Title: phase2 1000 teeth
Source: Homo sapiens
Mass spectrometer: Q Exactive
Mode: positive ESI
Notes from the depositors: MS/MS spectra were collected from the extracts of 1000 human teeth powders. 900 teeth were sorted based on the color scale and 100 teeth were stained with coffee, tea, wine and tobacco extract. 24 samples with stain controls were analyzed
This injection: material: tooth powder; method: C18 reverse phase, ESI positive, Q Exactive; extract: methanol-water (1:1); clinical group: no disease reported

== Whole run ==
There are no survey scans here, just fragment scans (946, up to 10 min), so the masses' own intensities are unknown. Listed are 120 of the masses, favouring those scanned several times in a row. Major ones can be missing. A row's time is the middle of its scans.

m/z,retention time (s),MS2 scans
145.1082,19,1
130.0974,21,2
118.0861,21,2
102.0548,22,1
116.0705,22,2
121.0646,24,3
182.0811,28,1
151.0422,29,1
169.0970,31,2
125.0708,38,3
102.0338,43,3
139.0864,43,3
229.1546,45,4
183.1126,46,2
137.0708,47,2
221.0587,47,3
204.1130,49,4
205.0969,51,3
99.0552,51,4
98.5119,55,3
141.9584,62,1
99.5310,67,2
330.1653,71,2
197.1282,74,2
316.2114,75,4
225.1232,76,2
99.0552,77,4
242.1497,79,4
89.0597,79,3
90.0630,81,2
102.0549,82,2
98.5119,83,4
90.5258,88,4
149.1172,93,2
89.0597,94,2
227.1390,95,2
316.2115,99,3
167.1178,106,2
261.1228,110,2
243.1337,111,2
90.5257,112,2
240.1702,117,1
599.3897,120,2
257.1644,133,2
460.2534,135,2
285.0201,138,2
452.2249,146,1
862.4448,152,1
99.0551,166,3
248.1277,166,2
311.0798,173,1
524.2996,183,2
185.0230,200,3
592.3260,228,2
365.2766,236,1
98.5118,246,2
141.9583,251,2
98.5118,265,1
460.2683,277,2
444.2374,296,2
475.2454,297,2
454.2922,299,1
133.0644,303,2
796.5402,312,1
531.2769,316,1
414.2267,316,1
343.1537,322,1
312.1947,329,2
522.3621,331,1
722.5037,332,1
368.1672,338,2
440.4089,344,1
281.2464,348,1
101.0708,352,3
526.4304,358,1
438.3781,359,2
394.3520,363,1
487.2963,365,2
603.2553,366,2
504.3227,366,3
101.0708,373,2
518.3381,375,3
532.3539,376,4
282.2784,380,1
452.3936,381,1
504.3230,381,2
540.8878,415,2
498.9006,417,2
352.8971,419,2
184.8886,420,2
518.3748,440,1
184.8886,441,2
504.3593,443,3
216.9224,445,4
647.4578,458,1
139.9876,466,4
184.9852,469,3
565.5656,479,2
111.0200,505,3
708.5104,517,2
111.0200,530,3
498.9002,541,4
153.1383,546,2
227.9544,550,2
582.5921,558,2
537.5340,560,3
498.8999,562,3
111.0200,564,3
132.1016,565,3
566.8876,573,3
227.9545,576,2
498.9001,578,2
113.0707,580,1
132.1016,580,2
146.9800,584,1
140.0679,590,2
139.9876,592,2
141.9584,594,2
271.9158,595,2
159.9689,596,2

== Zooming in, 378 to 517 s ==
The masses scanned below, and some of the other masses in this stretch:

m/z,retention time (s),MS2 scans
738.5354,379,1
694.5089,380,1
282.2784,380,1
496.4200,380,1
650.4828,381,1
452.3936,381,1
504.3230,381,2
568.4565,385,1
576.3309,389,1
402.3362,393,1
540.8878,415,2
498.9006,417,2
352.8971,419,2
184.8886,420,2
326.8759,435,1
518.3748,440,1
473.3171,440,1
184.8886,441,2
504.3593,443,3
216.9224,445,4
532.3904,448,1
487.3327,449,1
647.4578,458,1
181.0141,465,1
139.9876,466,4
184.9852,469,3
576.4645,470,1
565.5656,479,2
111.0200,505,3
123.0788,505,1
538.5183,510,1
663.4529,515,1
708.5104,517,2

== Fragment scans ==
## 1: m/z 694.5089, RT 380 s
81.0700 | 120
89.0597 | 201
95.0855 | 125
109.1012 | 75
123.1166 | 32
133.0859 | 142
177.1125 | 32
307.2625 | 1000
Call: C36H72NO11+; most likely C36H68O11 as [M+NH4]+. No structure assigned.
Chance of each structure for C36H68O11 [M+NH4]+: CCCCCC=CCC=CCCCCCCCC(=O)OCCOCCOCCOCCOCCOCCOCCOCCOCCO (in silico), p=22% | none of these, p=78%
Fragment ions: 307.2625 C20H35O2+ | 133.0859 C6H13O3+ | 109.1012 C8H13+ | 95.0855 C7H11+ | 89.0597 C4H9O2+ | 81.0700 C6H9+

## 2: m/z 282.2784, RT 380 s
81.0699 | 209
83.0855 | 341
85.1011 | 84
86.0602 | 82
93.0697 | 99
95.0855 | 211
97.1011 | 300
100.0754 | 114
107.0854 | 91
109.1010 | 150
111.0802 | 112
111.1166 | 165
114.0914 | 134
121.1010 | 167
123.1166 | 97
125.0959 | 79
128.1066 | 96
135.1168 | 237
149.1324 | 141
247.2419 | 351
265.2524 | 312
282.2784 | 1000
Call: Lipid FA 18:1 amide (C18H35NO, [M+H]+), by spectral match. Double-bond position and branching are not determined.
Fragment ions: 282.2784 precursor | 265.2524 C18H33O+ (NH3 lost) | 247.2419 C18H31+ (H2O + NH3 lost) | 149.1324 C11H17+ | 135.1168 C10H15+ | 128.1066 C7H14NO+ | 125.0959 C8H13O+ | 123.1166 C9H15+ | 121.1010 C9H13+ | 114.0914 C6H12NO+ | 111.1166 C8H15+ | 111.0802 C7H11O+ | 109.1010 C8H13+ | 107.0854 C8H11+ | 100.0754 C5H10NO+ | 97.1011 C7H13+ | 95.0855 C7H11+ | 93.0697 C7H9+ | 86.0602 C4H8NO+ | 85.1011 C6H13+ | 83.0855 C6H11+ | 81.0699 C6H9+

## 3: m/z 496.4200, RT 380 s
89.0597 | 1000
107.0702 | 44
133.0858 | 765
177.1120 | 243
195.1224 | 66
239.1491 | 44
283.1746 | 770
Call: C26H58NO7+; most likely C26H54O7 as [M+NH4]+. No structure assigned. Class: Organooxygen compounds.
Fragment ions: 283.1746 C12H27O7+ | 239.1491 C10H23O6+ | 195.1224 C8H19O5+ | 107.0702 C4H11O3+

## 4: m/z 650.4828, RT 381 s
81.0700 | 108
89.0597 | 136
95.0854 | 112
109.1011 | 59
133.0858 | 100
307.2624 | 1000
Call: C34H68NO10+; most likely C34H64O10 as [M+NH4]+. No structure assigned. Class: Fatty Acyls.
Chance of each structure for C34H64O10 [M+NH4]+: CCCCCC=CCC=CCCCCCCCC(=O)OCCOCCOCCOCCOCCOCCOCCOCCO (in silico), p=19% | none of these, p=81%
Fragment ions: 307.2624 C20H35O2+ | 109.1011 C8H13+ | 95.0854 C7H11+ | 81.0700 C6H9+

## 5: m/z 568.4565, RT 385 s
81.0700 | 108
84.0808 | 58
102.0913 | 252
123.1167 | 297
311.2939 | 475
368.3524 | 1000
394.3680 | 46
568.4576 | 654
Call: The ion is C33H62NO6+. Class: Fatty Acyls.
Fragment ions: 568.4576 precursor | 394.3680 C25H48NO2+ | 368.3524 C23H46NO2+ | 311.2939 C20H39O2+ | 123.1167 C9H15+ | 102.0913 C5H12NO+ | 84.0808 C5H10N+ | 81.0700 C6H9+

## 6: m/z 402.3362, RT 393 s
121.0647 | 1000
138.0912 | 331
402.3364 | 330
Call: C26H44NO2+; most likely C26H43NO2 as [M+H]+. No structure assigned. Class: Phenols.
Fragment ions: 402.3364 precursor | 138.0912 C8H12NO+ | 121.0647 C8H9O+

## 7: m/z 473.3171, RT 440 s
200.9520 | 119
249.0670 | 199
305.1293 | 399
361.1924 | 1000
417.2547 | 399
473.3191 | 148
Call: C29H46O3P+; most likely C29H45O3P as [M+H]+. No structure assigned. Class: Benzene and substituted derivatives.
Chance of each structure for C29H45O3P [M+H]+: CC(C)(C)c1ccc(OP(C)(=O)Oc2ccc(C(C)(C)C)cc2C(C)(C)C)c(C(C)(C)C)c1, p=25% | bis(2,4-ditert-butylphenyl) methyl phosphite, COP(Oc1ccc(C(C)(C)C)cc1C(C)(C)C)Oc1ccc(C(C)(C)C)cc1C(C)(C)C, p=14% | Cc1cc(C(C)(C)C)c(OP(O)Oc2ccc(C(C)(C)C)cc2C(C)(C)C)c(C(C)(C)C)c1, p=11% | none of these, p=50%
Fragment ions: 473.3191 precursor | 417.2547 C25H38O3P+ (C4H8 lost) | 361.1924 C21H30O3P+ | 305.1293 C17H22O3P+ | 249.0670 C13H14O3P+

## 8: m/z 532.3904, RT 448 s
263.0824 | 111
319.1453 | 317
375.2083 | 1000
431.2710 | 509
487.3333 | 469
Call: The ion is C32H55NO3P+. Class: Benzene and substituted derivatives.
Fragment ions: 487.3333 C30H48O3P+ (C2H7N lost) | 431.2710 C26H40O3P+ | 375.2083 C22H32O3P+ | 319.1453 C18H24O3P+ | 263.0824 C14H16O3P+

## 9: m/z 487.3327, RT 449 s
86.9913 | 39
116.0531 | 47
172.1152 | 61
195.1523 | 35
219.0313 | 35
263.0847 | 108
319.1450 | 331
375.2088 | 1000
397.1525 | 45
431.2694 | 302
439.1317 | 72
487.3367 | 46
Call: C30H48O3P+; most likely C30H47O3P as [M+H]+. No structure assigned. Class: Benzene and substituted derivatives.
Chance of each structure for C30H47O3P [M+H]+: CCP(=O)(Oc1ccc(C(C)(C)C)cc1C(C)(C)C)Oc1ccc(C(C)(C)C)cc1C(C)(C)C (in silico), p=8% | bis(2,4-ditert-butyl-6-methylphenyl) hydrogen phosphite, Cc1cc(C(C)(C)C)cc(C(C)(C)C)c1OP(O)Oc1c(C)cc(C(C)(C)C)cc1C(C)(C)C, p=6% | bis(2,4-ditert-butylphenyl) ethyl phosphite, CCOP(Oc1ccc(C(C)(C)C)cc1C(C)(C)C)Oc1ccc(C(C)(C)C)cc1C(C)(C)C, p=4% | bis(2,6-ditert-butyl-4-methylphenyl) hydrogen phosphite, Cc1cc(C(C)(C)C)c(OP(O)Oc2c(C(C)(C)C)cc(C)cc2C(C)(C)C)c(C(C)(C)C)c1, p=4% | none of these, p=78%
Fragment ions: 487.3367 precursor | 431.2694 C26H40O3P+ (C4H8 lost) | 375.2088 C22H32O3P+ | 319.1450 C18H24O3P+

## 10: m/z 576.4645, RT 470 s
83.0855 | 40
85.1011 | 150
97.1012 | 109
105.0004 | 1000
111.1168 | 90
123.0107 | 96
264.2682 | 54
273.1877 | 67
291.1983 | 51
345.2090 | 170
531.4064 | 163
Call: C32H66NO5S+; most likely C32H62O5S as [M+NH4]+. No structure assigned. Class: Carboxylic acids and derivatives.
Fragment ions: 531.4064 C30H59O5S+ (C2H7N lost) | 291.1983 C15H31O3S+ | 273.1877 C15H29O2S+ | 264.2682 C18H34N+ | 123.0107 C3H7O3S+ | 111.1168 C8H15+ | 105.0004 C3H5O2S+ | 97.1012 C7H13+ | 85.1011 C6H13+ | 83.0855 C6H11+

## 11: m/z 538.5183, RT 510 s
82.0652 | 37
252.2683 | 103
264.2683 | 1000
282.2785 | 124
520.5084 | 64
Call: Lipid: Cer 18:1;O2/16:0 (C34H67NO3, [M+H]+).
Fragment ions: 520.5084 C34H66NO2+ (H2O lost) | 282.2785 C18H36NO+ | 264.2683 C18H34N+ | 252.2683 C17H34N+

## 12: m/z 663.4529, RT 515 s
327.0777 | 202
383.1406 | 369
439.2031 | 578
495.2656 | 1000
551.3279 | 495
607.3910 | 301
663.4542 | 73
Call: Level 2: Tris(2,4-di-tert-butylphenyl)phosphate | C42H63O4P | [M+H]+ | CC(C)(C)c1ccc(OP(=O)(Oc2ccc(C(C)(C)C)cc2C(C)(C)C)Oc2ccc(C(C)(C)C)cc2C(C)(C)C)c(C(C)(C)C)c1.
Fragment ions: 663.4542 precursor | 607.3910 C38H56O4P+ (C4H8 lost) | 551.3279 C34H48O4P+ | 495.2656 C30H40O4P+ | 439.2031 C26H32O4P+ | 383.1406 C22H24O4P+

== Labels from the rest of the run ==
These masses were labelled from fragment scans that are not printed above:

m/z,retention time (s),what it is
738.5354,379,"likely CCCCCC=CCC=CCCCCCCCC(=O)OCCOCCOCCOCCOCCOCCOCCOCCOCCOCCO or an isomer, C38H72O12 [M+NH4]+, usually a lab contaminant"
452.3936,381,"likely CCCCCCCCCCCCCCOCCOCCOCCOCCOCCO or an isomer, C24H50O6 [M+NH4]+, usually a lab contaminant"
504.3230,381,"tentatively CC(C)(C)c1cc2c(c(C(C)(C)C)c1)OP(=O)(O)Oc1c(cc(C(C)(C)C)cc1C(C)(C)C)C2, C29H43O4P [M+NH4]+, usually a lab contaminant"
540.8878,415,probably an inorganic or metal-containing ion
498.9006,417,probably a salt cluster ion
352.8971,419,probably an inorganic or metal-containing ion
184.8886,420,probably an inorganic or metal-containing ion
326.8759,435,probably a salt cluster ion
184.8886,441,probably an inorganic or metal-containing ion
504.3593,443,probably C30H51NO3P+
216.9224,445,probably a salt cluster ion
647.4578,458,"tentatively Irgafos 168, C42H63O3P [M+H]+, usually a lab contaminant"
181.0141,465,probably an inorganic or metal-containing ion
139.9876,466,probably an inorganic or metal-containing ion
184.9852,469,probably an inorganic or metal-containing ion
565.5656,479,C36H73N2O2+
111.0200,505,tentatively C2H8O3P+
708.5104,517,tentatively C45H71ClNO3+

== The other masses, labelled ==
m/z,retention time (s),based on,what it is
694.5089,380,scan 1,probably C36H68O11 [M+NH4]+
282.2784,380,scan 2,"putatively FA 18:1 amide, C18H35NO [M+H]+, usually a lab contaminant"
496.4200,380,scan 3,probably C26H54O7 [M+NH4]+
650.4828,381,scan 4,probably C34H64O10 [M+NH4]+
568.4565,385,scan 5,C33H62NO6+
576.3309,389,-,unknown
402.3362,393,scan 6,probably C26H43NO2 [M+H]+
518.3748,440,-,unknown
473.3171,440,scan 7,probably C29H45O3P [M+H]+
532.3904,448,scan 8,C32H55NO3P+
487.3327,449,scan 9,probably C30H47O3P [M+H]+
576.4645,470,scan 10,probably C32H62O5S [M+NH4]+
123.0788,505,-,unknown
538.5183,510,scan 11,"Cer 18:1;O2/16:0, C34H67NO3 [M+H]+"
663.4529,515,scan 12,"putatively Tris(2,4-di-tert-butylphenyl)phosphate, C42H63O4P [M+H]+, usually a lab contaminant"